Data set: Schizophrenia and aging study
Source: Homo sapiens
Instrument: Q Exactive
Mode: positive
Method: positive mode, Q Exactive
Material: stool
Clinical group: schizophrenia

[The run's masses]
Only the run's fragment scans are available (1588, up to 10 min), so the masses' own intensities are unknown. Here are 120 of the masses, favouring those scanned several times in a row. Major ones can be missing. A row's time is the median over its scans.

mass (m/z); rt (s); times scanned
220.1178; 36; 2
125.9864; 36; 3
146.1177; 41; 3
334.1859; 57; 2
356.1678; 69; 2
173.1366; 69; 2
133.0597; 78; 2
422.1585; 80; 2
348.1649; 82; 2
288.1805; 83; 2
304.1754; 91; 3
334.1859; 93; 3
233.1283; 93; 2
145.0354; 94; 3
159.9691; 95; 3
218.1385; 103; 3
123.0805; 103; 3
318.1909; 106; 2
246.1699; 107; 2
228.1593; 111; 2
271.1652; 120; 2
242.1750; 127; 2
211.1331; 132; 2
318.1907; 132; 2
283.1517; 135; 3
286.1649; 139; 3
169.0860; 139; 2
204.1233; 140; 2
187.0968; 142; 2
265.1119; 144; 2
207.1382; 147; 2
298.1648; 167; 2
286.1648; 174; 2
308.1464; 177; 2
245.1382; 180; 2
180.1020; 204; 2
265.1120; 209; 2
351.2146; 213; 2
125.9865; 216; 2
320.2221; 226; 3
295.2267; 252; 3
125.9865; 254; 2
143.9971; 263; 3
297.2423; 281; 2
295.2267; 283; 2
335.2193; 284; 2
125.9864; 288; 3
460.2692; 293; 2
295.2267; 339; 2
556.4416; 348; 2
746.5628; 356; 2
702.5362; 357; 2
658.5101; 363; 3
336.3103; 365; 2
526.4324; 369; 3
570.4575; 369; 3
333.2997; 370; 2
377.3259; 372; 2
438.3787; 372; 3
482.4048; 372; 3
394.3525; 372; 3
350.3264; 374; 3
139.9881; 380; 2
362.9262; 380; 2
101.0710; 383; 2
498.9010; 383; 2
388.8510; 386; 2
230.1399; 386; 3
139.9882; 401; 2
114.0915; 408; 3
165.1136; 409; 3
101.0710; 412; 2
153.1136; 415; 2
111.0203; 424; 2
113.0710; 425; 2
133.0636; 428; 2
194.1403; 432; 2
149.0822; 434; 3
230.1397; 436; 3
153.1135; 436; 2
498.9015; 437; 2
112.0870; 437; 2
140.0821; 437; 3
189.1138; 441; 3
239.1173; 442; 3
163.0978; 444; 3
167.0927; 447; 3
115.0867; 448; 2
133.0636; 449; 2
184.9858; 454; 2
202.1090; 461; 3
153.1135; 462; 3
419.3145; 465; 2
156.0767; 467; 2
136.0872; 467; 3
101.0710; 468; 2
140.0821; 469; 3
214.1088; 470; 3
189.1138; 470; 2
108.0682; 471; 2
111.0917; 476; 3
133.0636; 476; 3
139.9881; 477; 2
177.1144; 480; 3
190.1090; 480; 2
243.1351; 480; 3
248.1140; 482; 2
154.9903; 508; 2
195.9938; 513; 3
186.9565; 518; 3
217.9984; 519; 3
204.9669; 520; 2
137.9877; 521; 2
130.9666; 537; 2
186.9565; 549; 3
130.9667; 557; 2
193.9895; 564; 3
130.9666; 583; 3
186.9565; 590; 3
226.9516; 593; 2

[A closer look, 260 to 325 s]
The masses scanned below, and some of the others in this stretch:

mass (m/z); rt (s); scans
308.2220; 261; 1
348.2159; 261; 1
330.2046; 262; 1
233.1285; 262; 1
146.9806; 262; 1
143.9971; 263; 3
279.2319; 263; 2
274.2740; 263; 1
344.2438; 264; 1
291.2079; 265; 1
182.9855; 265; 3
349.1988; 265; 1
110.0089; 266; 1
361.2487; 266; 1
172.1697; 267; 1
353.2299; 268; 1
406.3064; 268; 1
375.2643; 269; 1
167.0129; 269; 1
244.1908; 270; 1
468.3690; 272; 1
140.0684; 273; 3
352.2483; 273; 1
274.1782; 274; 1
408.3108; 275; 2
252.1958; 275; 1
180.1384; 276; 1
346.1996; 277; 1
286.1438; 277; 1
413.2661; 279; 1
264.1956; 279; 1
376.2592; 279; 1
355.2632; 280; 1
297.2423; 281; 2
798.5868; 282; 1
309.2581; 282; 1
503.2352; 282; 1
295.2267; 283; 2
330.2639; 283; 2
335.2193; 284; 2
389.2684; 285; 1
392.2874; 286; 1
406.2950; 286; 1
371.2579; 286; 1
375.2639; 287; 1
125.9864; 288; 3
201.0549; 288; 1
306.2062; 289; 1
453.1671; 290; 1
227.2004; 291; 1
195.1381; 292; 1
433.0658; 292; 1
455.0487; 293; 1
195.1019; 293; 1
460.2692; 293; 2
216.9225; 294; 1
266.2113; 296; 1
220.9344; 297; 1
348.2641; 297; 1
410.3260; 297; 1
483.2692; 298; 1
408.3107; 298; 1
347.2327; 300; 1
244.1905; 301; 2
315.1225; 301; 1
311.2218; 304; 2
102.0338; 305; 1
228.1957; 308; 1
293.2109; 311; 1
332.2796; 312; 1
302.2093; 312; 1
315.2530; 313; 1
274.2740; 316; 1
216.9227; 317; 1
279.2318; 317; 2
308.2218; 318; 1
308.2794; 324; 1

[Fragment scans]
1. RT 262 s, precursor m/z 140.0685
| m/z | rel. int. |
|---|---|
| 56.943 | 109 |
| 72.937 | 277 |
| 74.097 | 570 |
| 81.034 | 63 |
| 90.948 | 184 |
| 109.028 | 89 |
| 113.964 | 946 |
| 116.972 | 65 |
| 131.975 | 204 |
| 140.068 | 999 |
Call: Formula: undetermined. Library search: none.

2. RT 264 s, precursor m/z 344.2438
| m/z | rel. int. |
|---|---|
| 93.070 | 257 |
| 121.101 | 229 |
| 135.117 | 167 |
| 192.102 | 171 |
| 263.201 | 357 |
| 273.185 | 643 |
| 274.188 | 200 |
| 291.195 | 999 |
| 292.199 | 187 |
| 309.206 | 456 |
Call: C18H34NO5+; most likely C18H30O5 as [M+NH4]+. No structure assigned.
Peaks:
93.070: C7H9+
121.101: C9H13+
135.117: C10H15+
263.201: C17H27O2+
273.185: C18H25O2+
291.195: C18H27O3+
309.206: C18H29O4+

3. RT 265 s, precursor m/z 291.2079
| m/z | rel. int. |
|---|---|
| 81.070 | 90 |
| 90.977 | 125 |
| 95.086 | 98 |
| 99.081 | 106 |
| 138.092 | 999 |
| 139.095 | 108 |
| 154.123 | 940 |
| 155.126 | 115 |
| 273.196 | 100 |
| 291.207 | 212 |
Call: Precursor loses H2O to 273.196. Low-mass fragments fit 154.123 C9H16NO+, 138.092 C8H12NO+, 99.081 C6H11O+, 95.086 C7H11+, 81.070 C6H9+. Formula: undetermined. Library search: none.

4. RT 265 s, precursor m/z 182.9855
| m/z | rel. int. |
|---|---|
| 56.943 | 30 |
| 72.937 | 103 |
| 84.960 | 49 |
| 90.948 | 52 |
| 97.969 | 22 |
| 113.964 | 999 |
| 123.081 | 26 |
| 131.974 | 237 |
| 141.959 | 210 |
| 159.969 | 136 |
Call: Reads as inorganic or metal-containing ion.

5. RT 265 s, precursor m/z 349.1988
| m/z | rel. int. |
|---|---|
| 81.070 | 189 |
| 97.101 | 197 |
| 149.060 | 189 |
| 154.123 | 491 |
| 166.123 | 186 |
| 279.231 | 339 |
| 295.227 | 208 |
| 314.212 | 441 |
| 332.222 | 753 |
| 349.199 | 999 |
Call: Elutes with scan 2, and together they fit one molecule, C18H30O5, as [M+NH4]+ there and [M+Na]+ here. So this ion is probably C18H30NaO5+.

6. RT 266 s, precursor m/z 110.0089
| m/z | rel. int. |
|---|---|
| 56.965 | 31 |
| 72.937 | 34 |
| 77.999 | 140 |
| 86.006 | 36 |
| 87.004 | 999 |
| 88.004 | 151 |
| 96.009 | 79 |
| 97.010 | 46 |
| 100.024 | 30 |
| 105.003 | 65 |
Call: Probably not a sample metabolite as such: magnesium adduct ion, MgC3H4NO2+.

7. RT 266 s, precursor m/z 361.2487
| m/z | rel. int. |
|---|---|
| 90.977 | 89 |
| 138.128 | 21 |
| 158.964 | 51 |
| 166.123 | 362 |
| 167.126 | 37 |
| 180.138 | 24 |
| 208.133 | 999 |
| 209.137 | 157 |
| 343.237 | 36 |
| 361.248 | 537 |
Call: Tentative composition C21H33N2O3+.
Peaks:
166.123: C10H16NO+
208.133: C12H18NO2+
361.248: C21H33N2O3+ (precursor)

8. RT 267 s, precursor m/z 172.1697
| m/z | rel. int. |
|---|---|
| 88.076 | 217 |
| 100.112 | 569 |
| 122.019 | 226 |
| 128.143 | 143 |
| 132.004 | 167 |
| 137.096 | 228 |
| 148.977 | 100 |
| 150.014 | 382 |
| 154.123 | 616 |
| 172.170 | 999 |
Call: C10H22NO+; most likely C10H21NO as [M+H]+. No structure assigned.

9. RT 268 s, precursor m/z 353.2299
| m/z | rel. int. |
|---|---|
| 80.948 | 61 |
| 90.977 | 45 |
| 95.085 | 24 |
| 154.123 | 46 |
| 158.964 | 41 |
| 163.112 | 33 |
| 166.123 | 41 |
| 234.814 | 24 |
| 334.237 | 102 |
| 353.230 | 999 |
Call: Tentative composition C18H34NaO5+. This scan alone may not settle the call.

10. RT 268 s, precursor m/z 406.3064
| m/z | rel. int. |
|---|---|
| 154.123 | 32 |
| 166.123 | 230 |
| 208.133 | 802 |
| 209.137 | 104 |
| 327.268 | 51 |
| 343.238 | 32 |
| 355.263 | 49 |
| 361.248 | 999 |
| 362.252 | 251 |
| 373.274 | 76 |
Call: Tentative composition C23H40N3O3+.
Peaks:
166.123: C10H16NO+
208.133: C12H18NO2+
361.248: C21H33N2O3+

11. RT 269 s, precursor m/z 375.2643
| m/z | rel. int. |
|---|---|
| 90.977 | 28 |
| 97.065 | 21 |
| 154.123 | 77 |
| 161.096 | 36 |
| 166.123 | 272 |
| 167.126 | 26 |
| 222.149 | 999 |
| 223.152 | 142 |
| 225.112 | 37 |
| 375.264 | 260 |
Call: Formula only (level 4): C22H34N2O3, [M+H]+.
Peaks:
154.123: C9H16NO+
166.123: C10H16NO+
222.149: C13H20NO2+
375.264: C22H35N2O3+ (precursor)

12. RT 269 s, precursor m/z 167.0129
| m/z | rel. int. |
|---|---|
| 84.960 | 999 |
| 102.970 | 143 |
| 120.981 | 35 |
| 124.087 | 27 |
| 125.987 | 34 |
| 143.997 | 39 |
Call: Reads as inorganic or metal-containing ion.

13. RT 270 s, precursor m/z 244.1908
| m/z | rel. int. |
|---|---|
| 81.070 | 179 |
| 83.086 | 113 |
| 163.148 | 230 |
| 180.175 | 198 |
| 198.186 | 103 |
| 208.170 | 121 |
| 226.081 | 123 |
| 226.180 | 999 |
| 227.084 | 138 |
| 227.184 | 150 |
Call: C13H26NO3+; most likely C13H25NO3 as [M+H]+. No structure assigned. Likely class: Fatty Acyls.
Peaks:
81.070: C6H9+
83.086: C6H11+
163.148: C12H19+
180.175: C12H22N+
198.186: C12H24NO+
208.170: C13H22NO+
226.180: C13H24NO2+
Possible structures for C13H25NO3 [M+H]+ (probability):
21% 13-amino-13-oxotridecanoic acid, NC(=O)CCCCCCCCCCCC(=O)O (in silico)
79% something else

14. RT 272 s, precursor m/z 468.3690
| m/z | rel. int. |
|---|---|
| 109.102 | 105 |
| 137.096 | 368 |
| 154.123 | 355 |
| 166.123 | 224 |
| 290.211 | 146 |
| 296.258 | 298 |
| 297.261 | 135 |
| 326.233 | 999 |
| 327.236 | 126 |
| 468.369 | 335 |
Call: Tentative composition C27H50NO5+. This scan alone may not settle the call.
Peaks:
109.102: C8H13+
137.096: C9H13O+
154.123: C9H16NO+
166.123: C10H16NO+
296.258: C18H34NO2+
326.233: C18H32NO4+
468.369: C27H50NO5+ (precursor)

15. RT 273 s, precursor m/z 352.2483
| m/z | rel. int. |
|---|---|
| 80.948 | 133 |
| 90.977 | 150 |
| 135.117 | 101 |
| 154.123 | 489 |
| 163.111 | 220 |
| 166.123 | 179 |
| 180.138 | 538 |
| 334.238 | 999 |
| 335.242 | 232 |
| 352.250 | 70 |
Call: C20H34NO4+; most likely C20H33NO4 as [M+H]+. No structure assigned.
Peaks:
135.117: C10H15+
154.123: C9H16NO+
163.111: C11H15O+
166.123: C10H16NO+
180.138: C11H18NO+
334.238: C20H32NO3+
352.250: C20H34NO4+ (precursor)

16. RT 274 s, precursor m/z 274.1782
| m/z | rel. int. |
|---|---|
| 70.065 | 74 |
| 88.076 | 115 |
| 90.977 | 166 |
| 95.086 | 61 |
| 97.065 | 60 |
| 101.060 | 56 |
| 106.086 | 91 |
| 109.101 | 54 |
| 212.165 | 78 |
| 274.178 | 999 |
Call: C15H25NNaO2+; most likely C15H25NO2 as [M+Na]+. No structure assigned. Another ion of the same compound would help confirm this.
Peaks:
70.065: C4H8N+
88.076: C4H10NO+
95.086: C7H11+
97.065: C6H9O+
101.060: C5H9O2+
106.086: C4H12NO2+
109.101: C8H13+
212.165: C12H22NO2+
274.178: C15H25NNaO2+ (precursor)

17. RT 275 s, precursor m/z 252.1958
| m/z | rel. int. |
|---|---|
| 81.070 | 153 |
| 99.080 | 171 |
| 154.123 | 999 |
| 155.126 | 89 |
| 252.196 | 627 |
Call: Comes out with scan 16, and the two masses fit one molecule, C15H25NO2, as [M+Na]+ there and [M+H]+ here. The ion is then C15H26NO2+.
Peaks:
81.070: C6H9+
99.080: C6H11O+
154.123: C9H16NO+
252.196: C15H26NO2+ (precursor)

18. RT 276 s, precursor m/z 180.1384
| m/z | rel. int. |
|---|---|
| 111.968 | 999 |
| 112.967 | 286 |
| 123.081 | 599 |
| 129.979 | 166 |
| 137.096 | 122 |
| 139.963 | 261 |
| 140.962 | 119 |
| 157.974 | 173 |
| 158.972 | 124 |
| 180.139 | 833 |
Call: Low-mass fragments fit 137.096 C9H13O+, 123.081 C8H11O+. Formula: undetermined. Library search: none.

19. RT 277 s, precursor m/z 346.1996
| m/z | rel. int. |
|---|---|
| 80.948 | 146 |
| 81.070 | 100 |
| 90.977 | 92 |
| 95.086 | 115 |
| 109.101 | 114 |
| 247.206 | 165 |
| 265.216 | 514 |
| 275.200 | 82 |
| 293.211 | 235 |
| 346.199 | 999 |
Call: Tentative composition C18H29NNaO4+. Another ion of the same compound would help confirm this.
Peaks:
81.070: C6H9+
95.086: C7H11+
109.101: C8H13+
247.206: C17H27O+
265.216: C17H29O2+
275.200: C18H27O2+
293.211: C18H29O3+
346.199: C18H29NNaO4+ (precursor)

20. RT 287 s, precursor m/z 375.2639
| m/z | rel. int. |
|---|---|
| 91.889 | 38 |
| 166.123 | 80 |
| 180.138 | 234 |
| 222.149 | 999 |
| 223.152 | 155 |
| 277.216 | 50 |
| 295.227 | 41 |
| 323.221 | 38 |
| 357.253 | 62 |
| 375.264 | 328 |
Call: C22H35N2O3+; most likely C22H34N2O3 as [M+H]+. No structure assigned.
Peaks:
166.123: C10H16NO+
180.138: C11H18NO+
222.149: C13H20NO2+
277.216: C18H29O2+
295.227: C18H31O3+
357.253: C22H33N2O2+
375.264: C22H35N2O3+ (precursor)

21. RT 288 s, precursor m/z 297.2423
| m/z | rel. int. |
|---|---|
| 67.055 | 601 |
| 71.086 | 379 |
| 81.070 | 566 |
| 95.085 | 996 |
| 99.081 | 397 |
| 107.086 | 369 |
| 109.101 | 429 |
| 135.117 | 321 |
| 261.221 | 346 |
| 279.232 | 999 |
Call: Ion formula C18H33O3+; adduct and structure open.
Peaks:
67.055: C5H7+
71.086: C5H11+
81.070: C6H9+
95.085: C7H11+
99.081: C6H11O+
107.086: C8H11+
109.101: C8H13+
135.117: C10H15+
261.221: C18H29O+
279.232: C18H31O2+

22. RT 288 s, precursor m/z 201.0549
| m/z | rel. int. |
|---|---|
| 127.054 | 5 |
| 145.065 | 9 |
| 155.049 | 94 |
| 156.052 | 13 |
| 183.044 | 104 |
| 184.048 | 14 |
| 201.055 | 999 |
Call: C12H9O3+; most likely C12H8O3 as [M+H]+. No structure assigned.
Peaks:
127.054: C10H7+
145.065: C10H9O+
155.049: C11H7O+
183.044: C12H7O2+
201.055: C12H9O3+ (precursor)

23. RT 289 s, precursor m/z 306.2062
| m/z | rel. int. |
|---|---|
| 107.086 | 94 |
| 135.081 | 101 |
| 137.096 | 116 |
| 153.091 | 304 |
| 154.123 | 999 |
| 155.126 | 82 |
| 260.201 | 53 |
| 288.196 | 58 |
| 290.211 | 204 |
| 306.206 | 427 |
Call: C18H28NO3+; most likely C18H27NO3 as [M+H]+. No structure assigned.
Peaks:
107.086: C8H11+
135.081: C9H11O+
137.096: C9H13O+
153.091: C9H13O2+
154.123: C9H16NO+
260.201: C17H26NO+
288.196: C18H26NO2+
306.206: C18H28NO3+ (precursor)

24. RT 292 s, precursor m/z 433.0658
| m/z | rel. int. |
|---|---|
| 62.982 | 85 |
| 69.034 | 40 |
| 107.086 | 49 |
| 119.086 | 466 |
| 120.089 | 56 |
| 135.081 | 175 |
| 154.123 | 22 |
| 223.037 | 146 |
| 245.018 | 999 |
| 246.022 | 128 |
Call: Low-mass fragments fit 135.081 C9H11O+, 119.086 C9H11+. Formula: undetermined. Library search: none.

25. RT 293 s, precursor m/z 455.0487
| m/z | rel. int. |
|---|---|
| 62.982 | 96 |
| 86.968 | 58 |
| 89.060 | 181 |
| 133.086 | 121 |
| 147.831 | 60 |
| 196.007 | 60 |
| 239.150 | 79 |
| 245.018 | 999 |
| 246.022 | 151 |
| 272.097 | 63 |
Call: Low-mass fragments fit 133.086 C6H13O3+, 89.060 C4H9O2+. Possible markers: 89.060 (polyethylene glycol unit). Formula: undetermined. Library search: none.

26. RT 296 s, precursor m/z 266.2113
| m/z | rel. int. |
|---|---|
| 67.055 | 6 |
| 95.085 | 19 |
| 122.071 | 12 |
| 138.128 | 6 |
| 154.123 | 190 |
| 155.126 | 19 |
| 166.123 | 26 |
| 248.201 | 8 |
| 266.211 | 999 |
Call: Ion formula C16H28NO2+; adduct and structure open.
Peaks:
95.085: C7H11+
154.123: C9H16NO+
166.123: C10H16NO+
248.201: C16H26NO+
266.211: C16H28NO2+ (precursor)

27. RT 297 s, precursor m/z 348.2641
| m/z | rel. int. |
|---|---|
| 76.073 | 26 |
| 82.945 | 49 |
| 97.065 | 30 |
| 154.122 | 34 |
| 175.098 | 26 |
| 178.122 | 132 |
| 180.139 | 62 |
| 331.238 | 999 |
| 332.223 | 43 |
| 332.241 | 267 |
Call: Ion formula C20H34N3O2+; adduct and structure open.
Peaks:
178.122: C11H16NO+
180.139: C11H18NO+
331.238: C20H31N2O2+

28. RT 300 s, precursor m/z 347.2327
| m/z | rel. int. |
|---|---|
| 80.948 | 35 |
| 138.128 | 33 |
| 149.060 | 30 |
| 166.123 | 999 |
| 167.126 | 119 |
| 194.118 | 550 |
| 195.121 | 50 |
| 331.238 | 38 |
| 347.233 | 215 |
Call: Tentative composition C20H31N2O3+.
Peaks:
166.123: C10H16NO+
194.118: C11H16NO2+
347.233: C20H31N2O3+ (precursor)

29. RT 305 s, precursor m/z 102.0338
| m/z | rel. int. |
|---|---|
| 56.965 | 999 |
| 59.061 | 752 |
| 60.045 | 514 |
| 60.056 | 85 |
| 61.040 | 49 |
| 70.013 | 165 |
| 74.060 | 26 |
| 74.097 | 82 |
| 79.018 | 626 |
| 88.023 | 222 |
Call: Formula: undetermined. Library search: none.

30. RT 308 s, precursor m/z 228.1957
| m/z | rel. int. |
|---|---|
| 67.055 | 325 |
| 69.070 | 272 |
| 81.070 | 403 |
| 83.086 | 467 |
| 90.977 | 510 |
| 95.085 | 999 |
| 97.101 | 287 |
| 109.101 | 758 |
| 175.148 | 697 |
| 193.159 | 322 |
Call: Ion formula C13H26NO2+; adduct and structure open.
Peaks:
67.055: C5H7+
69.070: C5H9+
81.070: C6H9+
83.086: C6H11+
95.085: C7H11+
97.101: C7H13+
109.101: C8H13+
175.148: C13H19+
193.159: C13H21O+

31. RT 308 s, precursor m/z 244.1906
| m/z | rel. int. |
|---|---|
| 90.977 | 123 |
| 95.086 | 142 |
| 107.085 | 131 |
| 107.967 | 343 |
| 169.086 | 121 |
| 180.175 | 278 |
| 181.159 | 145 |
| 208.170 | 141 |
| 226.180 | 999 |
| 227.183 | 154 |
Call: C13H26NO3+; most likely C13H25NO3 as [M+H]+. No structure assigned. Likely class: Fatty Acyls.
Peaks:
95.086: C7H11+
107.085: C8H11+
180.175: C12H22N+
181.159: C12H21O+
208.170: C13H22NO+
226.180: C13H24NO2+
Possible structures for C13H25NO3 [M+H]+ (probability):
13% 13-amino-13-oxotridecanoic acid, NC(=O)CCCCCCCCCCCC(=O)O (in silico)
5% N-Undecanoylglycine, CCCCCCCCCCC(=O)NCC(=O)O
82% something else

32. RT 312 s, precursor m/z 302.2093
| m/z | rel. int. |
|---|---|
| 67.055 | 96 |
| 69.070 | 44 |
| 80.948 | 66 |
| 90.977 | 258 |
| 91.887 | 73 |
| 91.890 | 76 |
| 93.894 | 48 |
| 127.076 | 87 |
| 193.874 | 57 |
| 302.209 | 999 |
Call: Ion formula C17H29NNaO2+; adduct and structure open. Another ion of the same compound would help confirm this.

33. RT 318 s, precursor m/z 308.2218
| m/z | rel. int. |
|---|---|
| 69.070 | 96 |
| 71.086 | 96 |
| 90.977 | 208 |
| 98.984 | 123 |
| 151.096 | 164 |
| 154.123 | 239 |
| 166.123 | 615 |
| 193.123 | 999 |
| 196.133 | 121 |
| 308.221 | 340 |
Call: Ion formula C18H30NO3+; adduct and structure open.
Peaks:
69.070: C5H9+
71.086: C5H11+
154.123: C9H16NO+
166.123: C10H16NO+
193.123: C12H17O2+
196.133: C11H18NO2+
308.221: C18H30NO3+ (precursor)

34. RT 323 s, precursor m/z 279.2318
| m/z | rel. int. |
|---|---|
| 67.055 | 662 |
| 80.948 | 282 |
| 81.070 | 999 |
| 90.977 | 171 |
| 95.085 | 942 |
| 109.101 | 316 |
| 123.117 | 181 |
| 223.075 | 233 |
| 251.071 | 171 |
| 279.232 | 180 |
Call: Ion formula C18H31O2+; adduct and structure open. Likely class: Fatty Acyls.
Peaks:
67.055: C5H7+
81.070: C6H9+
95.085: C7H11+
109.101: C8H13+
123.117: C9H15+
279.232: C18H31O2+ (precursor)

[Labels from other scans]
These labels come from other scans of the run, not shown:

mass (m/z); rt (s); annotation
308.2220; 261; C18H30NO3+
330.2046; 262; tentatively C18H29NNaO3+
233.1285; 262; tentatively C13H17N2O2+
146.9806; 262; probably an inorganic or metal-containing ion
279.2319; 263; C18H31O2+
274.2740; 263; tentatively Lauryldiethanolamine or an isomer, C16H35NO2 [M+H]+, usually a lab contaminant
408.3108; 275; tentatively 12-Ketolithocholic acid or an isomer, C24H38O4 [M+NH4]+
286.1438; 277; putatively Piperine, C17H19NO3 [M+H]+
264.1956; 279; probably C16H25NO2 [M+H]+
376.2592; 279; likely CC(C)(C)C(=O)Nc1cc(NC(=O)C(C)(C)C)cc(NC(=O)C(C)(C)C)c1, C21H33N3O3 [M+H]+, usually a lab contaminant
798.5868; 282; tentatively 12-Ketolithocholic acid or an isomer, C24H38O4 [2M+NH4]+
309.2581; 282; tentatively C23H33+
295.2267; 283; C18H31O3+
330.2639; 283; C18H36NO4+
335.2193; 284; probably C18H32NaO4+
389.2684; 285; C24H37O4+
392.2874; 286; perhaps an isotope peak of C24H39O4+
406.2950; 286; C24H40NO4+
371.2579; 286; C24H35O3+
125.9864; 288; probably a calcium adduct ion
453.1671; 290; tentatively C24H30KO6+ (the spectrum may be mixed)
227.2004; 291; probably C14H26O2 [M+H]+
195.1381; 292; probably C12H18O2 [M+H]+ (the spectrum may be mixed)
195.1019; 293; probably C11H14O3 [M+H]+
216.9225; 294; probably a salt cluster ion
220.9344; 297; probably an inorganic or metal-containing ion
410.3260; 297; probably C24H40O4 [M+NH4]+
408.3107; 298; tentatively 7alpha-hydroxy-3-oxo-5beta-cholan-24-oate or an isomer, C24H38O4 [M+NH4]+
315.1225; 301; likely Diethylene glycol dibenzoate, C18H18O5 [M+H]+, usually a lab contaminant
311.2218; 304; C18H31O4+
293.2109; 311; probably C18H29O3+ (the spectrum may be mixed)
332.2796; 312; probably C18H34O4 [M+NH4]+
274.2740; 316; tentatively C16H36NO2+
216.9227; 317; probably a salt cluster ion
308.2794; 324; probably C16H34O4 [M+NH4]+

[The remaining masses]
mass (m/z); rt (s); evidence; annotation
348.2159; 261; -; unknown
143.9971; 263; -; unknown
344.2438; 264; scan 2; probably C18H30O5 [M+NH4]+
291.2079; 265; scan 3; unknown
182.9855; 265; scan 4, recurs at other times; probably an inorganic or metal-containing ion (perhaps background, or a peak's tail)
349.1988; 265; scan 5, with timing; probably [M+Na]+ of the molecule that gives 344.2438 (C18H30O5)
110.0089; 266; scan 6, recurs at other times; probably a magnesium adduct ion (perhaps background, or a peak's tail)
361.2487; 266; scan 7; tentatively C21H33N2O3+
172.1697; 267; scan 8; probably C10H21NO [M+H]+
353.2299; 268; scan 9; tentatively C18H34NaO5+
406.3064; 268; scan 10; tentatively C23H40N3O3+
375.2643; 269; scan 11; probably C22H34N2O3 [M+H]+
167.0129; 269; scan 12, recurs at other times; probably an inorganic or metal-containing ion (perhaps background, or a peak's tail)
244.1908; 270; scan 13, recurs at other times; probably C13H25NO3 [M+H]+ (perhaps background, or a peak's tail)
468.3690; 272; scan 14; tentatively C27H50NO5+
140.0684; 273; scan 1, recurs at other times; unknown (perhaps background, or a peak's tail)
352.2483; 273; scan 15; probably C20H33NO4 [M+H]+
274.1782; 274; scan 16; probably C15H25NO2 [M+Na]+
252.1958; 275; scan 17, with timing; probably [M+H]+ of the molecule that gives 274.1782 (C15H25NO2)
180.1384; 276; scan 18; unknown
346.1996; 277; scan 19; tentatively C18H29NNaO4+
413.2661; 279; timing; probably [M+Na]+ of the molecule that gives 408.3108 (tentatively 12-Ketolithocholic acid or an isomer)
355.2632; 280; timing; probably [M+H-2H2O]+ of the molecule that gives 798.5868 (tentatively 12-Ketolithocholic acid or an isomer)
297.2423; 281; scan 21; C18H33O3+
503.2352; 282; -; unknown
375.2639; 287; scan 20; probably C22H34N2O3 [M+H]+
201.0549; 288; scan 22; probably C12H8O3 [M+H]+
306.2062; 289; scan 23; probably C18H27NO3 [M+H]+
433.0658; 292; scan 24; unknown
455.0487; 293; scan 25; unknown
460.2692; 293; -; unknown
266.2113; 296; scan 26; C16H28NO2+
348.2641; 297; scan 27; C20H34N3O2+
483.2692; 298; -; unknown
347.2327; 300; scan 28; tentatively C20H31N2O3+
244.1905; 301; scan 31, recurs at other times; probably C13H25NO3 [M+H]+ (perhaps background, or a peak's tail)
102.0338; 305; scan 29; unknown
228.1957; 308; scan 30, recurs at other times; C13H26NO2+ (perhaps background, or a peak's tail)
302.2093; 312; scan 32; probably C17H29NNaO2+
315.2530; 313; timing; probably [M+H]+ of the molecule that gives 332.2796 (C18H34O4)
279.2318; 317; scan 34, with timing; probably [M+H-2H2O]+ of the molecule that gives 332.2796 (C18H34O4)
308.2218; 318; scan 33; C18H30NO3+

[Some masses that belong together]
- At 264 s, 2 masses probably come from one molecule, C18H30O5: 344.2438 [M+NH4]+ and 349.1988 [M+Na]+.
- At 274 s, 2 masses probably come from one molecule, C15H25NO2: 274.1782 [M+Na]+ and 252.1958 [M+H]+.
- At 275 s, 2 masses probably come from one molecule, tentatively 12-Ketolithocholic acid or an isomer (C24H38O4): 408.3108 [M+NH4]+ and 413.2661 [M+Na]+.
- At 282 s, 2 masses probably come from one molecule, tentatively 12-Ketolithocholic acid or an isomer (C24H38O4): 798.5868 [2M+NH4]+ and 355.2632 [M+H-2H2O]+.
- At 312 s, 3 masses probably come from one molecule, C18H34O4: 332.2796 [M+NH4]+, 315.2530 [M+H]+ and 279.2318 [M+H-2H2O]+.